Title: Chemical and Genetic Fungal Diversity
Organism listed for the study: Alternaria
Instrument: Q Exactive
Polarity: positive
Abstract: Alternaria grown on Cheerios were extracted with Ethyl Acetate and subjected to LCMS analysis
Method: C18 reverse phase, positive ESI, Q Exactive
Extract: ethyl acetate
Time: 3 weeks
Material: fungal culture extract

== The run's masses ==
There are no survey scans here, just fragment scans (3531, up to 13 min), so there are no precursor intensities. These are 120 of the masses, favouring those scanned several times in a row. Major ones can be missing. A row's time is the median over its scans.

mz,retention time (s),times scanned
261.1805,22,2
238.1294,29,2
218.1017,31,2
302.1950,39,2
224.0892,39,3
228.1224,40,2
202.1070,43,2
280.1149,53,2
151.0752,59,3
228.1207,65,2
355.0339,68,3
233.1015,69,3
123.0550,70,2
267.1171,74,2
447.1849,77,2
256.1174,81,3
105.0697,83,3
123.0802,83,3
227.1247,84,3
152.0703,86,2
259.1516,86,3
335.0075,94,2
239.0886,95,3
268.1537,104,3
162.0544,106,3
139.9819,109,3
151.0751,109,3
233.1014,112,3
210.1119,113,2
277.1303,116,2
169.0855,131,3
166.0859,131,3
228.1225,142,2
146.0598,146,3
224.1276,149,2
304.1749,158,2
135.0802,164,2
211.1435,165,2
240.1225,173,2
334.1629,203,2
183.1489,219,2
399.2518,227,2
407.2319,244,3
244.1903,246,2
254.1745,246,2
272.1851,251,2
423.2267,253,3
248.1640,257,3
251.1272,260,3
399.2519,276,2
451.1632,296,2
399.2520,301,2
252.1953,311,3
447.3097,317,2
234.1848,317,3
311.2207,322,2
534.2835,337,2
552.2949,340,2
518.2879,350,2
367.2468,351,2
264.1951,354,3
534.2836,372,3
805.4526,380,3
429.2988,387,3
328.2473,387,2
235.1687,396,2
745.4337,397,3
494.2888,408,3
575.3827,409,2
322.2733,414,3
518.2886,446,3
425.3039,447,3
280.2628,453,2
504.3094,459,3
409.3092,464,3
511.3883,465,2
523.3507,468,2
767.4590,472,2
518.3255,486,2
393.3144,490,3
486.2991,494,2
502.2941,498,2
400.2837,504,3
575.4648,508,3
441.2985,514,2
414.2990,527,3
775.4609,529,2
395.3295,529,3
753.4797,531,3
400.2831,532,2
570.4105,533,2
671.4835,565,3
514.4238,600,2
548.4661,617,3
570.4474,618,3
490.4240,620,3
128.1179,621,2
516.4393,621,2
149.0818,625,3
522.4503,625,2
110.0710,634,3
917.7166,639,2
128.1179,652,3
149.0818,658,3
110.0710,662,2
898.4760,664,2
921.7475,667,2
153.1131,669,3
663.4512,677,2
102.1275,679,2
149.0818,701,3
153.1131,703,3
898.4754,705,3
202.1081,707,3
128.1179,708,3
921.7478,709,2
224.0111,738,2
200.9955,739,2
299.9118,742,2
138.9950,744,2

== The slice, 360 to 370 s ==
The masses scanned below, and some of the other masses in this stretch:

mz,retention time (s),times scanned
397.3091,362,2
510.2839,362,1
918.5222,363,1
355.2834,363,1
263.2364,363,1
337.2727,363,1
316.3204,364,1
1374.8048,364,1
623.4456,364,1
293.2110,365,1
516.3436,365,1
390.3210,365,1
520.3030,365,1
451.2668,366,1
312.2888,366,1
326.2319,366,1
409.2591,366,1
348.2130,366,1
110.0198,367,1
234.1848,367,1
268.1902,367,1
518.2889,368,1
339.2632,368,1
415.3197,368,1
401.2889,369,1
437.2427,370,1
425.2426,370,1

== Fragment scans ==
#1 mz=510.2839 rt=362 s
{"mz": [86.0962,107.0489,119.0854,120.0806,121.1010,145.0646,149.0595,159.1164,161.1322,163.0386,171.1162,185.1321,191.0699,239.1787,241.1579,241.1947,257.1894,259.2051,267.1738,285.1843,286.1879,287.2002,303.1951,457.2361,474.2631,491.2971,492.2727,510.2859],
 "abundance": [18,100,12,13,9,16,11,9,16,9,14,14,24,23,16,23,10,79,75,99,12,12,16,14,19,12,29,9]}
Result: Ion formula C30H40NO6+; adduct and structure open. Confidence 0.99.
Peaks:
- m/z 86.0962 C5H12N+
- m/z 107.0489 C7H7O+
- m/z 119.0854 C9H11+
- m/z 120.0806 C8H10N+
- m/z 121.1010 C9H13+
- m/z 145.0646 C10H9O+
- m/z 149.0595 C9H9O2+
- m/z 159.1164 C12H15+
- m/z 161.1322 C12H17+
- m/z 163.0386 C9H7O3+
- m/z 171.1162 C13H15+
- m/z 185.1321 C14H17+
- m/z 191.0699 C11H11O3+
- m/z 239.1787 C18H23+
- m/z 241.1579 C17H21O+
- m/z 241.1947 C18H25+
- m/z 257.1894 C18H25O+
- m/z 259.2051 C18H27O+
- m/z 267.1738 C19H23O+
- m/z 285.1843 C19H25O2+
- m/z 287.2002 C19H27O2+
- m/z 303.1951 C19H27O3+
- m/z 457.2361 C30H33O4+ loss of 2 H2O + NH3
- m/z 474.2631 C30H36NO4+ loss of 2 H2O
- m/z 492.2727 C30H38NO5+ loss of H2O
- m/z 510.2859 precursor

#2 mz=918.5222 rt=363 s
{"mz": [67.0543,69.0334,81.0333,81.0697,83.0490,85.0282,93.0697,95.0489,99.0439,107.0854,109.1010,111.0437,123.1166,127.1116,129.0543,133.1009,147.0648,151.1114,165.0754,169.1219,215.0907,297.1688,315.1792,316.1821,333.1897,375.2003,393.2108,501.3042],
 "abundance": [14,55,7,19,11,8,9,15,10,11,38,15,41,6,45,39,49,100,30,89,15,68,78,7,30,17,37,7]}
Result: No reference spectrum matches. No formula scored well. Fragments with one fitting formula: 169.1219 C10H17O2+, 165.0754 C6H13O5+, 151.1114 C10H15O+, 147.0648 C6H11O4+, 133.1009 C10H13+, 129.0543 C6H9O3+, 127.1116 C8H15O+, 123.1166 C9H15+, 111.0437 C6H7O2+, 109.1010 C8H13+, 107.0854 C8H11+, 99.0439 C5H7O2+, 95.0489 C6H7O+, 93.0697 C7H9+, 85.0282 C4H5O2+, 83.0490 C5H7O+, 81.0697 C6H9+, 81.0333 C5H5O+, 69.0334 C4H5O+, 67.0543 C5H7+.

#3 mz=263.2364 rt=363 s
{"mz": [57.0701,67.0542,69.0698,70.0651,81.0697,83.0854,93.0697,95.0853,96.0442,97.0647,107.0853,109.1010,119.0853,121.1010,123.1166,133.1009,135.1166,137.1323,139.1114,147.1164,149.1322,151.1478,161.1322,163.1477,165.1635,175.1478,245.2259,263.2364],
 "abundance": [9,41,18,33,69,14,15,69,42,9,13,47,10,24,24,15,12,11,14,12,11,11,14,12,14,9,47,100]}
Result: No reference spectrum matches. No formula scored well. Losses from the precursor: H2O to 245.2259. Fragments with one fitting formula: 165.1635 C12H21+, 163.1477 C12H19+, 161.1322 C12H17+, 151.1478 C11H19+, 149.1322 C11H17+, 147.1164 C11H15+, 139.1114 C9H15O+, 137.1323 C10H17+, 135.1166 C10H15+, 133.1009 C10H13+, 123.1166 C9H15+, 121.1010 C9H13+, 119.0853 C9H11+, 109.1010 C8H13+, 107.0853 C8H11+, 97.0647 C6H9O+, 95.0853 C7H11+, 93.0697 C7H9+, 83.0854 C6H11+, 81.0697 C6H9+, 69.0698 C5H9+, 67.0542 C5H7+, 57.0701 C4H9+.

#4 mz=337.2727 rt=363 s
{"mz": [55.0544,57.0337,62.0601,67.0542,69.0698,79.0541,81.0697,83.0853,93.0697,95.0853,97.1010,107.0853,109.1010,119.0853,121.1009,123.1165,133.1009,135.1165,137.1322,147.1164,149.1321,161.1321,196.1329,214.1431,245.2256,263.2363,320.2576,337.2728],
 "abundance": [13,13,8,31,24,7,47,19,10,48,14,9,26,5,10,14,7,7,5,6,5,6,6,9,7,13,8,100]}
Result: A weak lead: MG 18:2, C21H38O4, [M+H-H2O]+. Confidence 0.70.
Peaks:
- m/z 55.0544 C4H7+
- m/z 57.0337 C3H5O+
- m/z 67.0542 C5H7+
- m/z 69.0698 C5H9+
- m/z 79.0541 C6H7+
- m/z 81.0697 C6H9+
- m/z 83.0853 C6H11+
- m/z 93.0697 C7H9+
- m/z 95.0853 C7H11+
- m/z 97.1010 C7H13+
- m/z 107.0853 C8H11+
- m/z 109.1010 C8H13+
- m/z 119.0853 C9H11+
- m/z 121.1009 C9H13+
- m/z 123.1165 C9H15+
- m/z 133.1009 C10H13+
- m/z 135.1165 C10H15+
- m/z 137.1322 C10H17+
- m/z 147.1164 C11H15+ loss of C10H22O3
- m/z 149.1321 C11H17+ loss of C10H20O3
- m/z 161.1321 C12H17+ loss of C9H20O3
- m/z 245.2256 C18H29+ loss of C3H8O3
- m/z 263.2363 C18H31O+ loss of C3H6O2
- m/z 337.2728 precursor

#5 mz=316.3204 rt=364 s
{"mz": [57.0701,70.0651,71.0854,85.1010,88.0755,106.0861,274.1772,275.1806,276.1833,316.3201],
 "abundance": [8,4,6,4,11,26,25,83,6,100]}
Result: Best ion formula, uncertain: C19H42NO2+.

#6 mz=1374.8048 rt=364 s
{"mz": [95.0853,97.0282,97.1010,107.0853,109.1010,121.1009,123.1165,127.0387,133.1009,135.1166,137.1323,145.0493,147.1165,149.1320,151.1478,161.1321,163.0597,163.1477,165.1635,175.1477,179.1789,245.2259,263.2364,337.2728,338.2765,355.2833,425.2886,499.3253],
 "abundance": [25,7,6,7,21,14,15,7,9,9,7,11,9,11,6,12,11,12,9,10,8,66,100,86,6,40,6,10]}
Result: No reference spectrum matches. No formula scored well. Fragments with one fitting formula: 165.1635 C12H21+, 163.1477 C12H19+, 163.0597 C6H11O5+, 161.1321 C12H17+, 151.1478 C11H19+, 149.1320 C11H17+, 147.1165 C11H15+, 145.0493 C6H9O4+, 137.1323 C10H17+, 135.1166 C10H15+, 133.1009 C10H13+, 127.0387 C6H7O3+, 123.1165 C9H15+, 121.1009 C9H13+, 109.1010 C8H13+, 107.0853 C8H11+, 97.1010 C7H13+, 97.0282 C5H5O2+, 95.0853 C7H11+.

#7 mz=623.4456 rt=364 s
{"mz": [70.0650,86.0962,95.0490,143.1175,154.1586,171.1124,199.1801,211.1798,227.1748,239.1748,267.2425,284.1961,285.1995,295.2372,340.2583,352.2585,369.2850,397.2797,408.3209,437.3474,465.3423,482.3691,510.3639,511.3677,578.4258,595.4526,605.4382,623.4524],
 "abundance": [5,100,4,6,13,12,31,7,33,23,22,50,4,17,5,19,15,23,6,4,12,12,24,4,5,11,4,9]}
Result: C32H59N6O6+; most likely C32H58N6O6 as [M+H]+. No structure assigned. Confidence 0.99. Likely class: Carboxylic acids and derivatives.
Peaks:
- m/z 70.0650 C4H8N+
- m/z 86.0962 C5H12N+
- m/z 95.0490 C6H7O+
- m/z 143.1175 C7H15N2O+
- m/z 154.1586 C10H20N+
- m/z 171.1124 C8H15N2O2+
- m/z 199.1801 C11H23N2O+
- m/z 211.1798 C12H23N2O+
- m/z 227.1748 C12H23N2O2+
- m/z 239.1748 C13H23N2O2+
- m/z 267.2425 C16H31N2O+
- m/z 284.1961 C14H26N3O3+
- m/z 295.2372 C17H31N2O2+
- m/z 340.2583 C18H34N3O3+
- m/z 352.2585 C19H34N3O3+
- m/z 369.2850 C19H37N4O3+
- m/z 397.2797 C20H37N4O4+
- m/z 408.3209 C23H42N3O3+
- m/z 465.3423 C25H45N4O4+ loss of C7H14N2O2
- m/z 482.3691 C25H48N5O4+ loss of C7H11NO2
- m/z 510.3639 C26H48N5O5+ loss of C6H11NO
- m/z 578.4258 C31H56N5O5+ loss of CH3NO
- m/z 595.4526 C31H59N6O5+ loss of CO
- m/z 605.4382 C32H57N6O5+ loss of H2O
- m/z 623.4524 precursor

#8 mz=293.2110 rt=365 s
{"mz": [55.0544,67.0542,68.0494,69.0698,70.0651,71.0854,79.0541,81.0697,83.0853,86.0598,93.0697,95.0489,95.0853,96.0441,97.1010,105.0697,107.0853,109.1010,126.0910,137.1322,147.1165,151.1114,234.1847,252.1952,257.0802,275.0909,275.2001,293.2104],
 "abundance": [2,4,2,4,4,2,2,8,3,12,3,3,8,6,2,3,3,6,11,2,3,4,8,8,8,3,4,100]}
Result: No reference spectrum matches. No formula scored well. Losses from the precursor: H2O to 275.2001. Fragments with one fitting formula: 151.1114 C10H15O+, 147.1165 C11H15+, 137.1322 C10H17+, 109.1010 C8H13+, 107.0853 C8H11+, 105.0697 C8H9+, 97.1010 C7H13+, 95.0853 C7H11+, 95.0489 C6H7O+, 93.0697 C7H9+, 86.0598 C4H8NO+, 83.0853 C6H11+, 81.0697 C6H9+, 79.0541 C6H7+, 71.0854 C5H11+, 70.0651 C4H8N+, 69.0698 C5H9+, 68.0494 C4H6N+, 67.0542 C5H7+, 55.0544 C4H7+.

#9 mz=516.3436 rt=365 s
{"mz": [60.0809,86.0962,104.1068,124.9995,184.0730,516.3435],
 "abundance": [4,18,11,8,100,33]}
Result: Best ion formula, uncertain: C27H51NO6P+. Confidence 0.82.
Candidates for C27H51NO6P [M]+, with the chance of each:
- CIML B, CC1CCCCCCCCCCCCCC=CC(OP(=O)(O)OCC[N+](C)(C)C)C=CC=C(O)O1, p=18%
- other, p=82%
Peaks:
- m/z 60.0809 C3H10N+
- m/z 86.0962 C5H12N+
- m/z 104.1068 C5H14NO+
- m/z 124.9995 C2H6O4P+
- m/z 184.0730 C5H15NO4P+
- m/z 516.3435 precursor

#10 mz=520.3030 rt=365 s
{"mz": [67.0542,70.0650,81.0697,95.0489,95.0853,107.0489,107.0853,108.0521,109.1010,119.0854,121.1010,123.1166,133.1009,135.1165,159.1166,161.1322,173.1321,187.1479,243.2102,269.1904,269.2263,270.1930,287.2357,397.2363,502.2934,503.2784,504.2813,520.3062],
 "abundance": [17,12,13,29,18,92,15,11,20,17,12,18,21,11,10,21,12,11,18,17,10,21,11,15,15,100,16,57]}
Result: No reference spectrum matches. Formula candidates: C32H42NO5+, score 0.68. Assuming C32H42NO5+: fragments: 503.2784 C32H39O5+, 502.2934 C32H40NO4+, 397.2363 C25H33O4+, 287.2357 C20H31O+, 269.2263 C20H29+, 243.2102 C18H27+, 187.1479 C14H19+, 173.1321 C13H17+, 161.1322 C12H17+, 159.1166 C12H15+, 135.1165 C10H15+, 133.1009 C10H13+, 123.1166 C9H15+, 121.1010 C9H13+, 119.0854 C9H11+, 109.1010 C8H13+, 107.0853 C8H11+, 107.0489 C7H7O+, 95.0853 C7H11+, 95.0489 C6H7O+, 81.0697 C6H9+, 70.0650 C4H8N+, 67.0542 C5H7+. Losses from the precursor: H2O to 502.2934.

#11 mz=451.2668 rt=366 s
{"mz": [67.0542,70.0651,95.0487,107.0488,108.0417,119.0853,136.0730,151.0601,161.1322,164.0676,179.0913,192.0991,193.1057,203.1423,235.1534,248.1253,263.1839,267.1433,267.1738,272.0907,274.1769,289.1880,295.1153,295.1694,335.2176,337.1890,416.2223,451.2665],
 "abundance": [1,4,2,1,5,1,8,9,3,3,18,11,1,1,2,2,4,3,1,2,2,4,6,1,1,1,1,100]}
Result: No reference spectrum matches. No formula scored well. Fragments with one fitting formula: 161.1322 C12H17+, 151.0601 C5H11O5+, 119.0853 C9H11+, 107.0488 C7H7O+, 95.0487 C6H7O+, 70.0651 C4H8N+, 67.0542 C5H7+.

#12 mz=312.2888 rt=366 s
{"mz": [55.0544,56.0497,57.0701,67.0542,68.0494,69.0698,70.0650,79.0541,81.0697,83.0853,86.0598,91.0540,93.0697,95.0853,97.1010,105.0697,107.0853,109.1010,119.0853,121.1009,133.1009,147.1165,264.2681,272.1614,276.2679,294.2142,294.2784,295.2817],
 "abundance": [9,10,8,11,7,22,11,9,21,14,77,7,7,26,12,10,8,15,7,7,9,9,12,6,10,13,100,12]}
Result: A weak lead: SPB 19:2;O2, C19H37NO2, [M+H]+. Confidence 0.88.
Peaks:
- m/z 55.0544 C4H7+
- m/z 56.0497 C3H6N+
- m/z 57.0701 C4H9+
- m/z 67.0542 C5H7+
- m/z 68.0494 C4H6N+
- m/z 69.0698 C5H9+
- m/z 70.0650 C4H8N+
- m/z 79.0541 C6H7+
- m/z 81.0697 C6H9+
- m/z 83.0853 C6H11+
- m/z 86.0598 C4H8NO+
- m/z 91.0540 C7H7+
- m/z 93.0697 C7H9+
- m/z 95.0853 C7H11+
- m/z 97.1010 C7H13+
- m/z 105.0697 C8H9+
- m/z 107.0853 C8H11+
- m/z 109.1010 C8H13+
- m/z 119.0853 C9H11+
- m/z 121.1009 C9H13+
- m/z 133.1009 C10H13+
- m/z 147.1165 C11H15+
- m/z 264.2681 C18H34N+ loss of CH4O2
- m/z 276.2679 C19H34N+ loss of 2 H2O
- m/z 294.2784 C19H36NO+ loss of H2O

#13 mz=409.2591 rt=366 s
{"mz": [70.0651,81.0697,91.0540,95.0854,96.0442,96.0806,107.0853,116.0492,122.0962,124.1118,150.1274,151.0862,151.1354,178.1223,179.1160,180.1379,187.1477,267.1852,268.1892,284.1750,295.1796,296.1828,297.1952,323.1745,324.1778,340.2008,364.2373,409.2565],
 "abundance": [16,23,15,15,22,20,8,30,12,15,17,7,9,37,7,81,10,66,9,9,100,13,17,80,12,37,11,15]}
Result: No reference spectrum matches. Formula candidates: C24H33N4O2+, score 0.41. Losses from the precursor: CH3NO to 364.2373. Fragments with one fitting formula: 151.0862 C8H11N2O+, 150.1274 C10H16N+, 124.1118 C8H14N+, 122.0962 C8H12N+, 116.0492 C8H6N+, 107.0853 C8H11+, 96.0806 C6H10N+, 96.0442 C5H6NO+, 95.0854 C7H11+, 91.0540 C7H7+, 81.0697 C6H9+, 70.0651 C4H8N+.

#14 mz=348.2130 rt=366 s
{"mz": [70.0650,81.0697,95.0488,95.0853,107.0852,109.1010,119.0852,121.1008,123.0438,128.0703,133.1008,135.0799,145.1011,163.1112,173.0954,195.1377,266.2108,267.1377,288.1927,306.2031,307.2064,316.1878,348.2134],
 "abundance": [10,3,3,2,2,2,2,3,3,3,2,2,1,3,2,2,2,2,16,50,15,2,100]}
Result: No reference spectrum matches. No formula scored well. Losses from the precursor: C2H2O to 306.2031, C2H4O2 to 288.1927. Fragments with one fitting formula: 163.1112 C11H15O+, 128.0703 C6H10NO2+, 123.0438 C7H7O2+, 121.1008 C9H13+, 95.0488 C6H7O+, 81.0697 C6H9+, 70.0650 C4H8N+.

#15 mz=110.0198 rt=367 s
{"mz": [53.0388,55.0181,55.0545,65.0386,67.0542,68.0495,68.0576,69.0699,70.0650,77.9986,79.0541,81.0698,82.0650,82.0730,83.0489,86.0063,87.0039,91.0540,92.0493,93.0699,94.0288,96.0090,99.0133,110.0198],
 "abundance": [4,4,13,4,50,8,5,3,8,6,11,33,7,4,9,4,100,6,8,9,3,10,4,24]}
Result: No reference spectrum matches. No formula scored well.

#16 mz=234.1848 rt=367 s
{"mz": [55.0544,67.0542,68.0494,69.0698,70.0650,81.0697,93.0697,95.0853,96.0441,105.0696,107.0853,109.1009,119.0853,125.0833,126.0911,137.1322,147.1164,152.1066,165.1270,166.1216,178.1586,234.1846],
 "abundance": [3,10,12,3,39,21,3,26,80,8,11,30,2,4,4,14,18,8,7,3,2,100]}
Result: C15H24NO+; most likely C15H23NO as [M+H]+. No structure assigned. Confidence 0.73.
Peaks:
- m/z 55.0544 C4H7+ loss of C11H17NO
- m/z 67.0542 C5H7+ loss of C10H17NO
- m/z 68.0494 C4H6N+ loss of C11H18O
- m/z 69.0698 C5H9+ loss of C10H15NO
- m/z 70.0650 C4H8N+ loss of C11H16O
- m/z 81.0697 C6H9+ loss of C9H15NO
- m/z 93.0697 C7H9+ loss of C8H15NO
- m/z 95.0853 C7H11+ loss of C8H13NO
- m/z 96.0441 C5H6NO+ loss of C10H18
- m/z 105.0696 C8H9+ loss of C7H15NO
- m/z 107.0853 C8H11+ loss of C7H13NO
- m/z 109.1009 C8H13+ loss of C7H11NO
- m/z 126.0911 C7H12NO+ loss of C8H12
- m/z 137.1322 C10H17+ loss of C5H7NO
- m/z 147.1164 C11H15+ loss of C4H9NO
- m/z 152.1066 C9H14NO+ loss of C6H10
- m/z 165.1270 C11H17O+ loss of C4H7N
- m/z 166.1216 C10H16NO+ loss of C5H8
- m/z 234.1846 precursor

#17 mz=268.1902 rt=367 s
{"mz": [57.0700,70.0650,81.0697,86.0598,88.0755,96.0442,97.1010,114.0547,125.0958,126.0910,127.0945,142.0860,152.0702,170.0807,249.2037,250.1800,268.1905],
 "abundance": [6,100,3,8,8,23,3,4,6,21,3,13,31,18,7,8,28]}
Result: Ion formula C15H26NO3+; adduct and structure open. Confidence 1.00.
Peaks:
- m/z 57.0700 C4H9+
- m/z 70.0650 C4H8N+ loss of C11H18O3
- m/z 86.0598 C4H8NO+ loss of C11H18O2
- m/z 88.0755 C4H10NO+ loss of C11H16O2
- m/z 96.0442 C5H6NO+ loss of C10H20O2
- m/z 125.0958 C8H13O+ loss of C7H13NO2
- m/z 126.0910 C7H12NO+ loss of C8H14O2
- m/z 142.0860 C7H12NO2+ loss of C8H14O
- m/z 152.0702 C8H10NO2+ loss of C7H16O
- m/z 170.0807 C8H12NO3+ loss of C7H14
- m/z 250.1800 C15H24NO2+ loss of H2O
- m/z 268.1905 precursor

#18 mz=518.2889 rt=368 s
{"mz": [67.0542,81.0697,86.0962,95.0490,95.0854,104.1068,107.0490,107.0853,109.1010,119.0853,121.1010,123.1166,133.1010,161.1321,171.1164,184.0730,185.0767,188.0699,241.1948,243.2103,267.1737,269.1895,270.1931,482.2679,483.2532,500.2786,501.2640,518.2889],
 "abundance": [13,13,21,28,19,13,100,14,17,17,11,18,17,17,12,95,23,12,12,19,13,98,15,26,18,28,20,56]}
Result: The ion is best explained as C32H40NO5+.
Peaks:
- m/z 67.0542 C5H7+
- m/z 81.0697 C6H9+
- m/z 86.0962 C5H12N+
- m/z 95.0490 C6H7O+
- m/z 95.0854 C7H11+
- m/z 104.1068 C5H14NO+
- m/z 107.0490 C7H7O+
- m/z 107.0853 C8H11+
- m/z 109.1010 C8H13+
- m/z 119.0853 C9H11+
- m/z 121.1010 C9H13+
- m/z 123.1166 C9H15+
- m/z 133.1010 C10H13+
- m/z 161.1321 C12H17+
- m/z 171.1164 C13H15+
- m/z 188.0699 C11H10NO2+
- m/z 241.1948 C18H25+
- m/z 243.2103 C18H27+
- m/z 267.1737 C19H23O+
- m/z 269.1895 C19H25O+
- m/z 482.2679 C32H36NO3+ loss of 2 H2O
- m/z 483.2532 C32H35O4+ loss of H2O + NH3
- m/z 500.2786 C32H38NO4+ loss of H2O
- m/z 501.2640 C32H37O5+ loss of NH3
- m/z 518.2889 precursor

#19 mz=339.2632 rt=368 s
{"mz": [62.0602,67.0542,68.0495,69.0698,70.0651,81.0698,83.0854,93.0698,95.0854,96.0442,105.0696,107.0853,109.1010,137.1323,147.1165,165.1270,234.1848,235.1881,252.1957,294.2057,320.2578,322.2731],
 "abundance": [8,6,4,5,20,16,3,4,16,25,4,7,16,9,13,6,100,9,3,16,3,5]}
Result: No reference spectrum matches. Formula candidates: C19H35N2O3+, score 0.81. If right, neutral C19H34N2O3, [M+H]+. Assuming C19H35N2O3+: assigned ions: 294.2057 C17H28NO3+, 234.1848 C15H24NO+, 165.1270 C11H17O+, 147.1165 C11H15+, 137.1323 C10H17+, 109.1010 C8H13+, 107.0853 C8H11+, 96.0442 C5H6NO+, 95.0854 C7H11+, 81.0698 C6H9+, 70.0651 C4H8N+, 69.0698 C5H9+, 68.0495 C4H6N+, 67.0542 C5H7+, 62.0602 C2H8NO+. Losses from the precursor: C2H7N to 294.2057.

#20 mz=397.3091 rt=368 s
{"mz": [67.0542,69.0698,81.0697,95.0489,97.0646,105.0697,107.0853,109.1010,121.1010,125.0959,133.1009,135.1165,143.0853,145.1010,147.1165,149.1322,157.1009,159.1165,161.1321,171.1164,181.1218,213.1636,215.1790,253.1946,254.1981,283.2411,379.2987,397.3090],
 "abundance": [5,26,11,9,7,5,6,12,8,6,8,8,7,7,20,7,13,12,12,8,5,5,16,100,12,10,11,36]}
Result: Ion formula C27H41O2+; adduct and structure open. Confidence 1.00.
Peaks:
- m/z 67.0542 C5H7+
- m/z 69.0698 C5H9+
- m/z 81.0697 C6H9+
- m/z 95.0489 C6H7O+
- m/z 97.0646 C6H9O+
- m/z 105.0697 C8H9+
- m/z 107.0853 C8H11+
- m/z 109.1010 C8H13+
- m/z 121.1010 C9H13+
- m/z 125.0959 C8H13O+
- m/z 133.1009 C10H13+
- m/z 135.1165 C10H15+
- m/z 143.0853 C11H11+
- m/z 145.1010 C11H13+
- m/z 147.1165 C11H15+
- m/z 149.1322 C11H17+
- m/z 157.1009 C12H13+
- m/z 159.1165 C12H15+
- m/z 161.1321 C12H17+
- m/z 171.1164 C13H15+
- m/z 181.1218 C11H17O2+
- m/z 213.1636 C16H21+ loss of C11H20O2
- m/z 215.1790 C16H23+ loss of C11H18O2
- m/z 253.1946 C19H25+ loss of C8H16O2
- m/z 283.2411 C21H31+ loss of C6H10O2
- m/z 379.2987 C27H39O+ loss of H2O
- m/z 397.3090 precursor

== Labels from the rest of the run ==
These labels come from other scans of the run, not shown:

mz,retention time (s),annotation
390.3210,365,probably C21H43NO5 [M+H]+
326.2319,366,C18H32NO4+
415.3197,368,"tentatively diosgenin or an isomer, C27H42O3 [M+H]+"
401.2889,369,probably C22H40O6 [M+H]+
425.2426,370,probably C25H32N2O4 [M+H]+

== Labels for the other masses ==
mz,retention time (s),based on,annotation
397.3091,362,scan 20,C27H41O2+
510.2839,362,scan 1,C30H40NO6+
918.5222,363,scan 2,no label
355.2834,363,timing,probably [M+H]+ of the molecule that gives 337.2727 (tentatively MG 18:2)
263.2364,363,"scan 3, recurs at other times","no label (perhaps background, or a peak's tail)"
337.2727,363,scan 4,"tentatively MG 18:2, C21H38O4 [M+H-H2O]+"
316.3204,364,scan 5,tentatively C19H42NO2+
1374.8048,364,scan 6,no label
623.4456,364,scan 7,probably C32H58N6O6 [M+H]+
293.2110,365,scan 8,no label
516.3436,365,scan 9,tentatively C27H51NO6P+
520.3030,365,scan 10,no label
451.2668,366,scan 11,no label
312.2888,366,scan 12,"tentatively SPB 19:2;O2, C19H37NO2 [M+H]+"
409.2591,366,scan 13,no label
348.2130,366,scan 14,no label
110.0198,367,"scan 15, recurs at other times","no label (perhaps background, or a peak's tail)"
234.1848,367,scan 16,probably C15H23NO [M+H]+
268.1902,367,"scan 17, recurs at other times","C15H26NO3+ (perhaps background, or a peak's tail)"
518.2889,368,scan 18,C32H40NO5+
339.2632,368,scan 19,no label
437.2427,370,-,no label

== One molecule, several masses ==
- At 363 s, 2 masses probably come from one molecule, tentatively MG 18:2 (C21H38O4): 337.2727 [M+H-H2O]+ and 355.2834 [M+H]+.